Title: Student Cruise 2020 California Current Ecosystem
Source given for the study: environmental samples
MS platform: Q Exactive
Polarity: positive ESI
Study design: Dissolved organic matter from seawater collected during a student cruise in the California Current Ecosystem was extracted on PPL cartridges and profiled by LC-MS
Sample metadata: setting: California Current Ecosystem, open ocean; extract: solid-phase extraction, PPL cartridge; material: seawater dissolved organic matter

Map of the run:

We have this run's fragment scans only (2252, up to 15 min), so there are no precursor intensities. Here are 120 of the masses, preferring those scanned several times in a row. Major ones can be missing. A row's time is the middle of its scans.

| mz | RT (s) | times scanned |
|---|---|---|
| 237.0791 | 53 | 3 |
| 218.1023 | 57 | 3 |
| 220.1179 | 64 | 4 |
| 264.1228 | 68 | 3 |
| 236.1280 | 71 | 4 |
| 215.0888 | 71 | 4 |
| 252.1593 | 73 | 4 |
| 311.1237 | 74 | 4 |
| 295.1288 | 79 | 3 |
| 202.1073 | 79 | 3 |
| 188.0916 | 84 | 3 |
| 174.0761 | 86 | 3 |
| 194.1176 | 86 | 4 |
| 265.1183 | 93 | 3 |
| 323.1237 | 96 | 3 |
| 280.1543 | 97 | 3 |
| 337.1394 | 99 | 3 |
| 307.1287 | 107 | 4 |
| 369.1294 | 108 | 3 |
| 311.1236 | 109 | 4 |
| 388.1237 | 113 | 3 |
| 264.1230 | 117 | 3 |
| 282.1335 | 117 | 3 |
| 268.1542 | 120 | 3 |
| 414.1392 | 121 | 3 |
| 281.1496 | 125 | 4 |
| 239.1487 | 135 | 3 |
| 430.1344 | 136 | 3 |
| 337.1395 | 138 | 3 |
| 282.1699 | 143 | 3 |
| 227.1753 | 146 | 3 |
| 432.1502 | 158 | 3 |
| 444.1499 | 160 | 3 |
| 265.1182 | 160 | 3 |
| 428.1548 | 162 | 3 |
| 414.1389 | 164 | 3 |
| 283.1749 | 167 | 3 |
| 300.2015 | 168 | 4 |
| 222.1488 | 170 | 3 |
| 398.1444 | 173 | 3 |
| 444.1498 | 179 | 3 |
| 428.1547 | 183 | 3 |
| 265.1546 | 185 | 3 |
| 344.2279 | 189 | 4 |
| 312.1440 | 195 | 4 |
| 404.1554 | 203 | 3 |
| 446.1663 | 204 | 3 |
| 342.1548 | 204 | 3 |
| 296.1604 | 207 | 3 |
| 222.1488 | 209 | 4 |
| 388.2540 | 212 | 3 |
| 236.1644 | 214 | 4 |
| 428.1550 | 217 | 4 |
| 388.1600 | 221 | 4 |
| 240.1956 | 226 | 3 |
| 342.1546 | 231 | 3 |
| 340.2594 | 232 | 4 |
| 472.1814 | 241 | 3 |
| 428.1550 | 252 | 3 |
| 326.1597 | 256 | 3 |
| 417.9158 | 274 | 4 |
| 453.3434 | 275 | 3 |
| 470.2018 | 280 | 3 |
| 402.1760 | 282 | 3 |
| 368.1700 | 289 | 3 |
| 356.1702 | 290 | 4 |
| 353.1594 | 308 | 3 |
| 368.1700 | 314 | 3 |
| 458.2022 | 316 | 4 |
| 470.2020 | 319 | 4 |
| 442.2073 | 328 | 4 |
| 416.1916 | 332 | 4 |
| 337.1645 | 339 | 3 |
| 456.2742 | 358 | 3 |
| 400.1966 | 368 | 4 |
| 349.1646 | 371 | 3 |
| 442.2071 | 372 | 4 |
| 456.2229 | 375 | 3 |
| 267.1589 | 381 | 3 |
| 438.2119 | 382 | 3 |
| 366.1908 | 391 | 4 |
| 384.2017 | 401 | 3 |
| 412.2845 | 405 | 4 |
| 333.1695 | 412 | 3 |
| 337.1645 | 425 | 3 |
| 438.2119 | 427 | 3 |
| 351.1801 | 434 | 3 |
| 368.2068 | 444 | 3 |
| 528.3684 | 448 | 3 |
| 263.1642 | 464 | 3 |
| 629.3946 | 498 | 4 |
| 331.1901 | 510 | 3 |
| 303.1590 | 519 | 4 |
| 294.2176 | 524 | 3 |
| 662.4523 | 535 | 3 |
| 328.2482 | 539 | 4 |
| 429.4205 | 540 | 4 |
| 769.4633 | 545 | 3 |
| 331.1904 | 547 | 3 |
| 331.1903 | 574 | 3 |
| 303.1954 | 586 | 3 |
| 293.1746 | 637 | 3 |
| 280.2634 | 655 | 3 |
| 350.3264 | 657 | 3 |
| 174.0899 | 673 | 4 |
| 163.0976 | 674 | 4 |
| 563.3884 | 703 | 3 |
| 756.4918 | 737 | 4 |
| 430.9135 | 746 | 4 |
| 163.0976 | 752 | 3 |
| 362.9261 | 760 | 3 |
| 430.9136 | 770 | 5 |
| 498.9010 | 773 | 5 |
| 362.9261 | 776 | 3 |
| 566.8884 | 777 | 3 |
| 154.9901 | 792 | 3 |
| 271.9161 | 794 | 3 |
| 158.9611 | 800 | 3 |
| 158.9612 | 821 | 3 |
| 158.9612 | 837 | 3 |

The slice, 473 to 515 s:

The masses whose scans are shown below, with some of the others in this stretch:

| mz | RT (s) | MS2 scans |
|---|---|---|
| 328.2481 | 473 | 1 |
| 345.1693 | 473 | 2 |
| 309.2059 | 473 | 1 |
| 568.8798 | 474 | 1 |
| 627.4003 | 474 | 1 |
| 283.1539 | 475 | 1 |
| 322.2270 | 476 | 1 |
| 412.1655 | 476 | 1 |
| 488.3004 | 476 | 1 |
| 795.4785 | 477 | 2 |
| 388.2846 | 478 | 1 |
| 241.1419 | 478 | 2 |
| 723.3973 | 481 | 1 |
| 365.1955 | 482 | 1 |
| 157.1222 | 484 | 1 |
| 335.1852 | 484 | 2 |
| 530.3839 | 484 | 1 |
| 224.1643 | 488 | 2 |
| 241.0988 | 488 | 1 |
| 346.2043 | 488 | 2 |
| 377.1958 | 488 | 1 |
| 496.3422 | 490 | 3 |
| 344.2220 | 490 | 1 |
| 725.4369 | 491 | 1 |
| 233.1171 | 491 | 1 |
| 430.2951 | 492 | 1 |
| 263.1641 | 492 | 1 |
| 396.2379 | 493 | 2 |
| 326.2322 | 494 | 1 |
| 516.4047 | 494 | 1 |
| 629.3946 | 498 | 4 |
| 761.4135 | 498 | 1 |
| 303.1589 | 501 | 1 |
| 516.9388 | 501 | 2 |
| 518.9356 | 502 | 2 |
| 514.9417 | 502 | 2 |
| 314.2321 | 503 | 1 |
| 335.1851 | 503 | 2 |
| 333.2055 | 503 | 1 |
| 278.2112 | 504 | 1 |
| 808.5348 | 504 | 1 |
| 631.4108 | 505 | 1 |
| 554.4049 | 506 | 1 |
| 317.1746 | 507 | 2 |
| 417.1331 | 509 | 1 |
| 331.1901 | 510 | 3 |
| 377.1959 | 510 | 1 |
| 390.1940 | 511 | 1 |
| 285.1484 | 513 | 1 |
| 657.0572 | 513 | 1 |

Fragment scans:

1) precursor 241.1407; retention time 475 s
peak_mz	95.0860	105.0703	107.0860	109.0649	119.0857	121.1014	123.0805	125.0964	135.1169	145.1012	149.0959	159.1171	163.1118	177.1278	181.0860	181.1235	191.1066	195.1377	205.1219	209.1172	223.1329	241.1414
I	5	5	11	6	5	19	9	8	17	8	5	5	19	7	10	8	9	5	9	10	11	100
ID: Candidate ion formulas, none certain: C11H22NaO4+ 0.13.

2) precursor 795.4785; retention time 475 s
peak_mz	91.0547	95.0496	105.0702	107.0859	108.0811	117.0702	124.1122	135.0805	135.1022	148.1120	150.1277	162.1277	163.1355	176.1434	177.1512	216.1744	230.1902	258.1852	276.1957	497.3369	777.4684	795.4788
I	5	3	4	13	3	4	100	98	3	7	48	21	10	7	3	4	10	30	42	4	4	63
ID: Low-mass fragments fit 162.1277 C11H16N+, 150.1277 C10H16N+, 148.1120 C10H14N+, 135.0805 C9H11O+, 124.1122 C8H14N+, 107.0859 C8H11+.

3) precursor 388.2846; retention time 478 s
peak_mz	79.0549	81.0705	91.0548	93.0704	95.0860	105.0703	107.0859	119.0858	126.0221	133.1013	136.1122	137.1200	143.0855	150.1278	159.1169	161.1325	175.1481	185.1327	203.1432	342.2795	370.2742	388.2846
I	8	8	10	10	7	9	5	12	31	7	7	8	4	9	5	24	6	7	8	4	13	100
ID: Composition C24H38NO3+; not identified further. Likely class: Prenol lipids.
Fragment ions: 79.0549: C6H7+; 81.0705: C6H9+; 91.0548: C7H7+; 93.0704: C7H9+; 95.0860: C7H11+; 105.0703: C8H9+; 107.0859: C8H11+; 119.0858: C9H11+; 133.1013: C10H13+; 136.1122: C9H14N+; 143.0855: C11H11+; 150.1278: C10H16N+; 159.1169: C12H15+; 161.1325: C12H17+; 175.1481: C13H19+; 185.1327: C14H17+; 203.1432: C14H19O+; 342.2795: C23H36NO+ loss of CH2O2; 370.2742: C24H36NO2+ loss of H2O; 388.2846: C24H38NO3+ precursor

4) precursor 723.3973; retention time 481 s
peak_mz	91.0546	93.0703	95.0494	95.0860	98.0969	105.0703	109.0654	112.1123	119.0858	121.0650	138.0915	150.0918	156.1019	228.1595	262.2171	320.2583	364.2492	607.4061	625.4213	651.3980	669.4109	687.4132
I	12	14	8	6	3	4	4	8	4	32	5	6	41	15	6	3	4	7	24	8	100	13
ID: Neutral losses: H3PO4 to 625.4213. Low-mass fragments fit 150.0918 C9H12NO+, 121.0650 C8H9O+, 112.1123 C7H14N+, 95.0860 C7H11+, 95.0494 C6H7O+, 93.0703 C7H9+, 91.0546 C7H7+.

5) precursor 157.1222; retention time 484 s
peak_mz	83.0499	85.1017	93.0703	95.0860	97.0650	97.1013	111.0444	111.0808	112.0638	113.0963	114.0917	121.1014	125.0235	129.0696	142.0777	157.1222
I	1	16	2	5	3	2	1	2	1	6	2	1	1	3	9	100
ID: Composition C9H17O2+; not identified further.
Fragment ions: 83.0499: C5H7O+ loss of C4H10O; 85.1017: C6H13+ loss of C3H4O2; 93.0703: C7H9+; 95.0860: C7H11+ loss of C2H6O2; 97.0650: C6H9O+ loss of C3H8O; 97.1013: C7H13+ loss of C2H4O2; 111.0808: C7H11O+ loss of C2H6O; 113.0963: C7H13O+ loss of C2H4O; 121.1014: C9H13+ loss of 2 H2O; 157.1222: C9H17O2+ precursor
Possible structures (probability): ethenyl heptanoate, C=COC(=O)CCCCCC as [M+H]+, p=5%; 2-hydroxyethyl heptanoate, CCCCCCC(=O)OCCO as [M+H-H2O]+, p=5%; other, p=90%

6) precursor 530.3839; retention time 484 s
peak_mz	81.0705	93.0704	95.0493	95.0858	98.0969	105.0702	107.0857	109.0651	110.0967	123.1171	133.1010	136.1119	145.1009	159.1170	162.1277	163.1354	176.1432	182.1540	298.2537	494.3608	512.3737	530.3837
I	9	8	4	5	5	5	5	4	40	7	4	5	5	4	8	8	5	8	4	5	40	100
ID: Composition C32H52NO5+; not identified further.
Fragment ions: 81.0705: C6H9+; 93.0704: C7H9+; 95.0493: C6H7O+; 95.0858: C7H11+; 98.0969: C6H12N+; 105.0702: C8H9+; 107.0857: C8H11+; 109.0651: C7H9O+; 110.0967: C7H12N+; 123.1171: C9H15+; 133.1010: C10H13+; 136.1119: C9H14N+; 145.1009: C11H13+; 159.1170: C12H15+; 162.1277: C11H16N+; 163.1354: C11H17N+•; 176.1432: C12H18N+; 182.1540: C11H20NO+; 298.2537: C21H32N+; 512.3737: C32H50NO4+ loss of H2O; 530.3837: C32H52NO5+ precursor

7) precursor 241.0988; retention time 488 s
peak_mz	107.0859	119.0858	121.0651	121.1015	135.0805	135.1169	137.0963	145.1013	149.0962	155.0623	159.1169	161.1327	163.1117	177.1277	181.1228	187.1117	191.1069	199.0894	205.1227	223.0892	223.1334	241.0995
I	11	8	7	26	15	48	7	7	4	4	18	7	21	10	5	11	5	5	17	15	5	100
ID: Composition C13H18ClO2+; not identified further.
Fragment ions: 107.0859: C8H11+; 119.0858: C9H11+; 121.0651: C8H9O+; 121.1015: C9H13+; 135.0805: C9H11O+; 135.1169: C10H15+; 137.0963: C9H13O+; 145.1013: C11H13+ loss of C2H5ClO2; 149.0962: C10H13O+ loss of C3H5ClO; 155.0623: C9H12Cl+ loss of C4H6O2; 159.1169: C12H15+ loss of CH3ClO2; 161.1327: C12H17+ loss of CHClO2; 163.1117: C11H15O+ loss of C2H3ClO; 177.1277: C12H17O+ loss of CHClO; 181.1228: C11H17O2+ loss of C2HCl; 187.1117: C13H15O+; 191.1069: C12H15O2+ loss of CH3Cl; 199.0894: C11H16ClO+ loss of C2H2O; 205.1227: C13H17O2+ loss of HCl; 223.0892: C13H16ClO+ loss of H2O; 241.0995: C13H18ClO2+ precursor

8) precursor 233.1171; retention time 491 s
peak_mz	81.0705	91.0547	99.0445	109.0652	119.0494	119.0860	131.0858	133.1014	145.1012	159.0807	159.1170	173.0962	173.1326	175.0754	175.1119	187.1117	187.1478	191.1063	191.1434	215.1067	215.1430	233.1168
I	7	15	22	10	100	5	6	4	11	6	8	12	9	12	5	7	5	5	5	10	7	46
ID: Composition C14H17O3+; not identified further.
Fragment ions: 81.0705: C6H9+; 91.0547: C7H7+; 99.0445: C5H7O2+; 109.0652: C7H9O+; 119.0494: C8H7O+; 119.0860: C9H11+; 131.0858: C10H11+; 133.1014: C10H13+; 145.1012: C11H13+ loss of C3H4O3; 159.0807: C11H11O+ loss of C3H6O2; 159.1170: C12H15+ loss of C2H2O3; 173.0962: C12H13O+ loss of C2H4O2; 175.0754: C11H11O2+ loss of C3H6O; 175.1119: C12H15O+ loss of C2H2O2; 187.1117: C13H15O+ loss of CH2O2; 191.1063: C12H15O2+ loss of C2H2O; 215.1067: C14H15O2+ loss of H2O; 233.1168: C14H17O3+ precursor

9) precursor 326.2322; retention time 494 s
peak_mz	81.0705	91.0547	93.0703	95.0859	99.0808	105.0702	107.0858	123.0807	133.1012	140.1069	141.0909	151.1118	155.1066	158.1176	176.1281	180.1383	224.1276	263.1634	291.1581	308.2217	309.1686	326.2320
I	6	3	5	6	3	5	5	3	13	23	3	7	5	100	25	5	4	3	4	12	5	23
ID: Composition C18H32NO4+; not identified further.
Fragment ions: 81.0705: C6H9+; 93.0703: C7H9+; 95.0859: C7H11+; 105.0702: C8H9+; 107.0858: C8H11+; 133.1012: C10H13+; 140.1069: C8H14NO+; 151.1118: C10H15O+; 155.1066: C9H15O2+; 158.1176: C8H16NO2+; 176.1281: C8H18NO3+; 180.1383: C11H18NO+; 308.2217: C18H30NO3+ loss of H2O; 326.2320: C18H32NO4+ precursor

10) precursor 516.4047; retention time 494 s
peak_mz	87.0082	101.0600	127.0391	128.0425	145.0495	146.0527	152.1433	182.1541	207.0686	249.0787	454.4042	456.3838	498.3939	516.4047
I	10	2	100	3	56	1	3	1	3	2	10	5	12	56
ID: Formula only (level 4): ion C32H54NO4+; adduct uncertain.
Fragment ions: 87.0082: C3H3O3+; 127.0391: C6H7O3+; 145.0495: C6H9O4+; 454.4042: C31H52NO+ loss of CH2O3; 456.3838: C30H50NO2+ loss of C2H4O2; 498.3939: C32H52NO3+ loss of H2O; 516.4047: C32H54NO4+ precursor

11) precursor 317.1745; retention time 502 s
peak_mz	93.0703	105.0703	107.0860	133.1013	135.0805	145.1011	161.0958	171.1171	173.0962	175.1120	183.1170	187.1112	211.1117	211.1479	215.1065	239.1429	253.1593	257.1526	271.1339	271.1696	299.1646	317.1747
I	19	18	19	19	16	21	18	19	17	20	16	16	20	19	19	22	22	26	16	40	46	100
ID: Likely formula C19H24O4 ([M+H]+, ion C19H25O4+).
Fragment ions: 93.0703: C7H9+; 105.0703: C8H9+; 107.0860: C8H11+; 133.1013: C10H13+; 135.0805: C9H11O+; 145.1011: C11H13+; 161.0958: C11H13O+; 171.1171: C13H15+; 173.0962: C12H13O+; 175.1120: C12H15O+; 183.1170: C14H15+; 211.1117: C15H15O+; 211.1479: C16H19+; 215.1065: C14H15O2+; 239.1429: C17H19O+ loss of C2H6O3; 253.1593: C18H21O+ loss of CH2O2 + H2O; 271.1339: C17H19O3+ loss of C2H6O; 271.1696: C18H23O2+ loss of CH2O2; 299.1646: C19H23O3+ loss of H2O; 317.1747: C19H25O4+ precursor

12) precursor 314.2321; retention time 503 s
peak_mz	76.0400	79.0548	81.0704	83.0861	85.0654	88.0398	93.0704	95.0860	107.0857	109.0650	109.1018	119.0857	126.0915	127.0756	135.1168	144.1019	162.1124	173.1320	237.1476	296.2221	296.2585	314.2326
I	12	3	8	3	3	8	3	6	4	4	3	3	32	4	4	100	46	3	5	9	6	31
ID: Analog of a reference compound (CC(C)CC1NC(=O)CCCCCCCC(C)OC(=O)CC1O); mass difference -14.0157, -CH2. Ion C17H32NO4+, neutral C17H31NO4. The scaffold is a hypothesis.
Fragment ions: 93.0704: C7H9+; 107.0857: C8H11+; 109.0650: C7H9O+; 126.0915: C7H12NO+; 135.1168: C10H15+; 144.1019: C7H14NO2+; 162.1124: C7H16NO3+; 296.2221: C17H30NO3+ loss of H2O; 314.2326: C17H32NO4+ precursor

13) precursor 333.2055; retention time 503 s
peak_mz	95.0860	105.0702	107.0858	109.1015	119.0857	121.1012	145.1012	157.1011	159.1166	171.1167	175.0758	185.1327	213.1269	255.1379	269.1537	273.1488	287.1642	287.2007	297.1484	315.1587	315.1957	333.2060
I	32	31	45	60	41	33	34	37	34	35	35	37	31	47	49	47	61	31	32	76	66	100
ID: Composition C20H29O4+; not identified further.
Fragment ions: 95.0860: C7H11+; 105.0702: C8H9+; 107.0858: C8H11+; 109.1015: C8H13+; 119.0857: C9H11+; 121.1012: C9H13+; 145.1012: C11H13+; 157.1011: C12H13+; 159.1166: C12H15+; 171.1167: C13H15+; 175.0758: C11H11O2+; 185.1327: C14H17+; 255.1379: C17H19O2+; 269.1537: C18H21O2+; 273.1488: C17H21O3+ loss of C3H8O; 287.1642: C18H23O3+ loss of C2H6O; 287.2007: C19H27O2+ loss of CH2O2; 315.1957: C20H27O3+ loss of H2O; 333.2060: C20H29O4+ precursor

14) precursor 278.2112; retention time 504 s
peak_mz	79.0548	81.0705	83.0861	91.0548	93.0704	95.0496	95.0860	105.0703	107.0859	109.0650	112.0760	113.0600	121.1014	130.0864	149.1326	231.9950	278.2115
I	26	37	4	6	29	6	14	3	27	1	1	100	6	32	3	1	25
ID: Composition C17H28NO2+; not identified further.
Fragment ions: 79.0548: C6H7+; 81.0705: C6H9+; 83.0861: C6H11+; 91.0548: C7H7+; 93.0704: C7H9+; 95.0496: C6H7O+; 95.0860: C7H11+; 107.0859: C8H11+; 113.0600: C6H9O2+; 121.1014: C9H13+; 130.0864: C6H12NO2+; 278.2115: C17H28NO2+ precursor

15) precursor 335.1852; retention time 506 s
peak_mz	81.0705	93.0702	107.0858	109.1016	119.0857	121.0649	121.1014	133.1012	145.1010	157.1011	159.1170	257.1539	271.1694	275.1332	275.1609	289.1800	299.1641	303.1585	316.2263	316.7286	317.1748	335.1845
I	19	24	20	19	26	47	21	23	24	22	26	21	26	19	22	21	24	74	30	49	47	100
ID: Composition C19H27O5+; not identified further.
Fragment ions: 81.0705: C6H9+; 93.0702: C7H9+; 107.0858: C8H11+; 109.1016: C8H13+; 119.0857: C9H11+; 121.0649: C8H9O+; 121.1014: C9H13+; 133.1012: C10H13+; 145.1010: C11H13+; 157.1011: C12H13+; 159.1170: C12H15+; 257.1539: C17H21O2+ loss of C2H6O3; 271.1694: C18H23O2+ loss of CH2O2 + H2O; 289.1800: C18H25O3+ loss of CH2O2; 299.1641: C19H23O3+ loss of 2 H2O; 317.1748: C19H25O4+ loss of H2O; 335.1845: C19H27O5+ precursor

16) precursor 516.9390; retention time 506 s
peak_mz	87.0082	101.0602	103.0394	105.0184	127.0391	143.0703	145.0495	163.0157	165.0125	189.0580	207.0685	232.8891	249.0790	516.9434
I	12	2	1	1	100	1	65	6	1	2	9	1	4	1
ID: Low-mass fragments fit 127.0391 C6H7O3+, 87.0082 C3H3O3+.

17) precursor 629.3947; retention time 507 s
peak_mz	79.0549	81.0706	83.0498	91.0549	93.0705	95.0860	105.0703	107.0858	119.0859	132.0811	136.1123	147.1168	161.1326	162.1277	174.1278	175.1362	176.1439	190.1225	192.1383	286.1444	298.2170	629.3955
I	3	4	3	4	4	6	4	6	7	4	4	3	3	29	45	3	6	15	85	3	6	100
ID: Candidate ion formulas, none certain: C39H53N2O5+ 0.40. Low-mass fragments fit 174.1278 C12H16N+, 162.1277 C11H16N+, 136.1123 C9H14N+, 119.0859 C9H11+, 107.0858 C8H11+, 95.0860 C7H11+.

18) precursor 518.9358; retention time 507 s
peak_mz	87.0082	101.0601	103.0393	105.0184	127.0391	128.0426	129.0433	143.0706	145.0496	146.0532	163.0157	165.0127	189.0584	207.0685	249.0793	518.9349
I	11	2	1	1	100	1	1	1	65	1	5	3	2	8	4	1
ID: Low-mass fragments fit 127.0391 C6H7O3+, 87.0082 C3H3O3+.

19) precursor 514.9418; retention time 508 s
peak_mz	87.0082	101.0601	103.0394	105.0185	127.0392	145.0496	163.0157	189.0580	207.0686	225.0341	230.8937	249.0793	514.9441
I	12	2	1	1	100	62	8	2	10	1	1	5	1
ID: Low-mass fragments fit 127.0392 C6H7O3+, 87.0082 C3H3O3+.

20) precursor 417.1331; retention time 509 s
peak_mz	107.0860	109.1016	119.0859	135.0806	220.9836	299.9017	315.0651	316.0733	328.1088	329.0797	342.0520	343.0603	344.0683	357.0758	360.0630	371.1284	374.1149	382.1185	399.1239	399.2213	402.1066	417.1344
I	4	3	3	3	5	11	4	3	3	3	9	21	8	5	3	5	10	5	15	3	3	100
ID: Likely formula C25H20O6 ([M+H]+, ion C25H21O6+).
Fragment ions: 107.0860: C8H11+; 119.0859: C9H11+; 135.0806: C9H11O+; 315.0651: C20H11O4+; 316.0733: C20H12O4+•; 343.0603: C21H11O5+ loss of C4H10O; 344.0683: C21H12O5+•; 357.0758: C22H13O5+ loss of C3H8O; 360.0630: C21H12O6+•; 371.1284: C24H19O4+ loss of CH2O2; 374.1149: C23H18O5+•; 399.1239: C25H19O5+ loss of H2O; 417.1344: C25H21O6+ precursor

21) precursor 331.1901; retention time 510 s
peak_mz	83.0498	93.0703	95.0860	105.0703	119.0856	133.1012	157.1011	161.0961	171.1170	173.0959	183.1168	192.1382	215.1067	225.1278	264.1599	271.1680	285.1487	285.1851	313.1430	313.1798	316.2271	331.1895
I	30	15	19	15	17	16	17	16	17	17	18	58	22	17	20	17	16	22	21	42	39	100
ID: Composition C20H27O4+; not identified further.
Fragment ions: 83.0498: C5H7O+; 93.0703: C7H9+; 95.0860: C7H11+; 105.0703: C8H9+; 119.0856: C9H11+; 133.1012: C10H13+; 157.1011: C12H13+; 161.0961: C11H13O+; 171.1170: C13H15+; 173.0959: C12H13O+; 183.1168: C14H15+; 215.1067: C14H15O2+; 225.1278: C16H17O+; 285.1487: C18H21O3+ loss of C2H6O; 285.1851: C19H25O2+ loss of CH2O2; 313.1798: C20H25O3+ loss of H2O; 331.1895: C20H27O4+ precursor

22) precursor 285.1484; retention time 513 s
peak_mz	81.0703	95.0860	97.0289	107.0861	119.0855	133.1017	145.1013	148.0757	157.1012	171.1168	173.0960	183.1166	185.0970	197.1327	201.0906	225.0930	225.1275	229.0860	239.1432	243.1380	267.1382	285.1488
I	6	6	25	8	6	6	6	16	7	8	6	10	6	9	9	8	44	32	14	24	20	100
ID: Composition C18H21O3+; not identified further.
Fragment ions: 81.0703: C6H9+; 95.0860: C7H11+; 97.0289: C5H5O2+; 107.0861: C8H11+; 119.0855: C9H11+; 133.1017: C10H13+; 145.1013: C11H13+; 157.1012: C12H13+; 171.1168: C13H15+; 173.0960: C12H13O+; 183.1166: C14H15+; 185.0970: C13H13O+; 197.1327: C15H17+ loss of C3H4O3; 201.0906: C13H13O2+ loss of C5H8O; 225.1275: C16H17O+ loss of C2H4O2; 229.0860: C14H13O3+ loss of C4H8; 239.1432: C17H19O+ loss of CH2O2; 243.1380: C16H19O2+ loss of C2H2O; 267.1382: C18H19O2+ loss of H2O; 285.1488: C18H21O3+ precursor

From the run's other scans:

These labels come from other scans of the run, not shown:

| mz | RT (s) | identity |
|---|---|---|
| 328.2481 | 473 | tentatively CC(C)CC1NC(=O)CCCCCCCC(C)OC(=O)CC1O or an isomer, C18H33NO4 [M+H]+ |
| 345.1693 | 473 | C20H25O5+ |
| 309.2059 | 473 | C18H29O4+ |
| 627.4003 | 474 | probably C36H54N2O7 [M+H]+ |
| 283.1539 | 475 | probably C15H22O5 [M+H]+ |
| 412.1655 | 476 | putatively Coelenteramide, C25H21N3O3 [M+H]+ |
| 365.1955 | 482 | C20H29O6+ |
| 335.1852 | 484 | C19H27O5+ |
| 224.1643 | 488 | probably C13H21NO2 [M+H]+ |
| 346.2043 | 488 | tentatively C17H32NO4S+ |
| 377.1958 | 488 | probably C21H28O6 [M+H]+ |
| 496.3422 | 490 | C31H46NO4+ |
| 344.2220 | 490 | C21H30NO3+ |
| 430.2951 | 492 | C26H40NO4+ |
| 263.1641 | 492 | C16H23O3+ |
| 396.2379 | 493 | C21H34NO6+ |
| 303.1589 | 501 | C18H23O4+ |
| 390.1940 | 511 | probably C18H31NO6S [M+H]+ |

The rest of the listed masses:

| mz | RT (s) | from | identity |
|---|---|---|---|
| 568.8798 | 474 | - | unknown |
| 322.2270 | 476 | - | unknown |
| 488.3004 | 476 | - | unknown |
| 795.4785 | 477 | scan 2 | unknown |
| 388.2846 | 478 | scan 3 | C24H38NO3+ |
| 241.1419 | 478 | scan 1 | unknown |
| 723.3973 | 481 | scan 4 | unknown |
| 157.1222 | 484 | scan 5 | C9H17O2+ |
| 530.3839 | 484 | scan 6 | C32H52NO5+ |
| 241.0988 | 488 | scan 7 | C13H18ClO2+ |
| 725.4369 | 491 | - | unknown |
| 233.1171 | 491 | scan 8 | C14H17O3+ |
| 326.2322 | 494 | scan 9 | C18H32NO4+ |
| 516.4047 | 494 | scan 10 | C32H54NO4+ |
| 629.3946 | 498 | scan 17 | unknown |
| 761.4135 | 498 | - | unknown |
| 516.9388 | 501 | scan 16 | unknown |
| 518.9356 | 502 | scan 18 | unknown |
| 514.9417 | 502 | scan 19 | unknown |
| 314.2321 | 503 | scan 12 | C17H32NO4+ |
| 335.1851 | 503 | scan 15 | C19H27O5+ |
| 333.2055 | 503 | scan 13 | C20H29O4+ |
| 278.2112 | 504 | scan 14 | C17H28NO2+ |
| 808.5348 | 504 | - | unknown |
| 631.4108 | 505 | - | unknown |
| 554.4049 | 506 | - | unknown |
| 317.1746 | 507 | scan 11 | probably C19H24O4 [M+H]+ |
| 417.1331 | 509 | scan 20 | probably C25H20O6 [M+H]+ |
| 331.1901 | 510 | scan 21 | C20H27O4+ |
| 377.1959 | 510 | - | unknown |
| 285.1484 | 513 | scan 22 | C18H21O3+ |
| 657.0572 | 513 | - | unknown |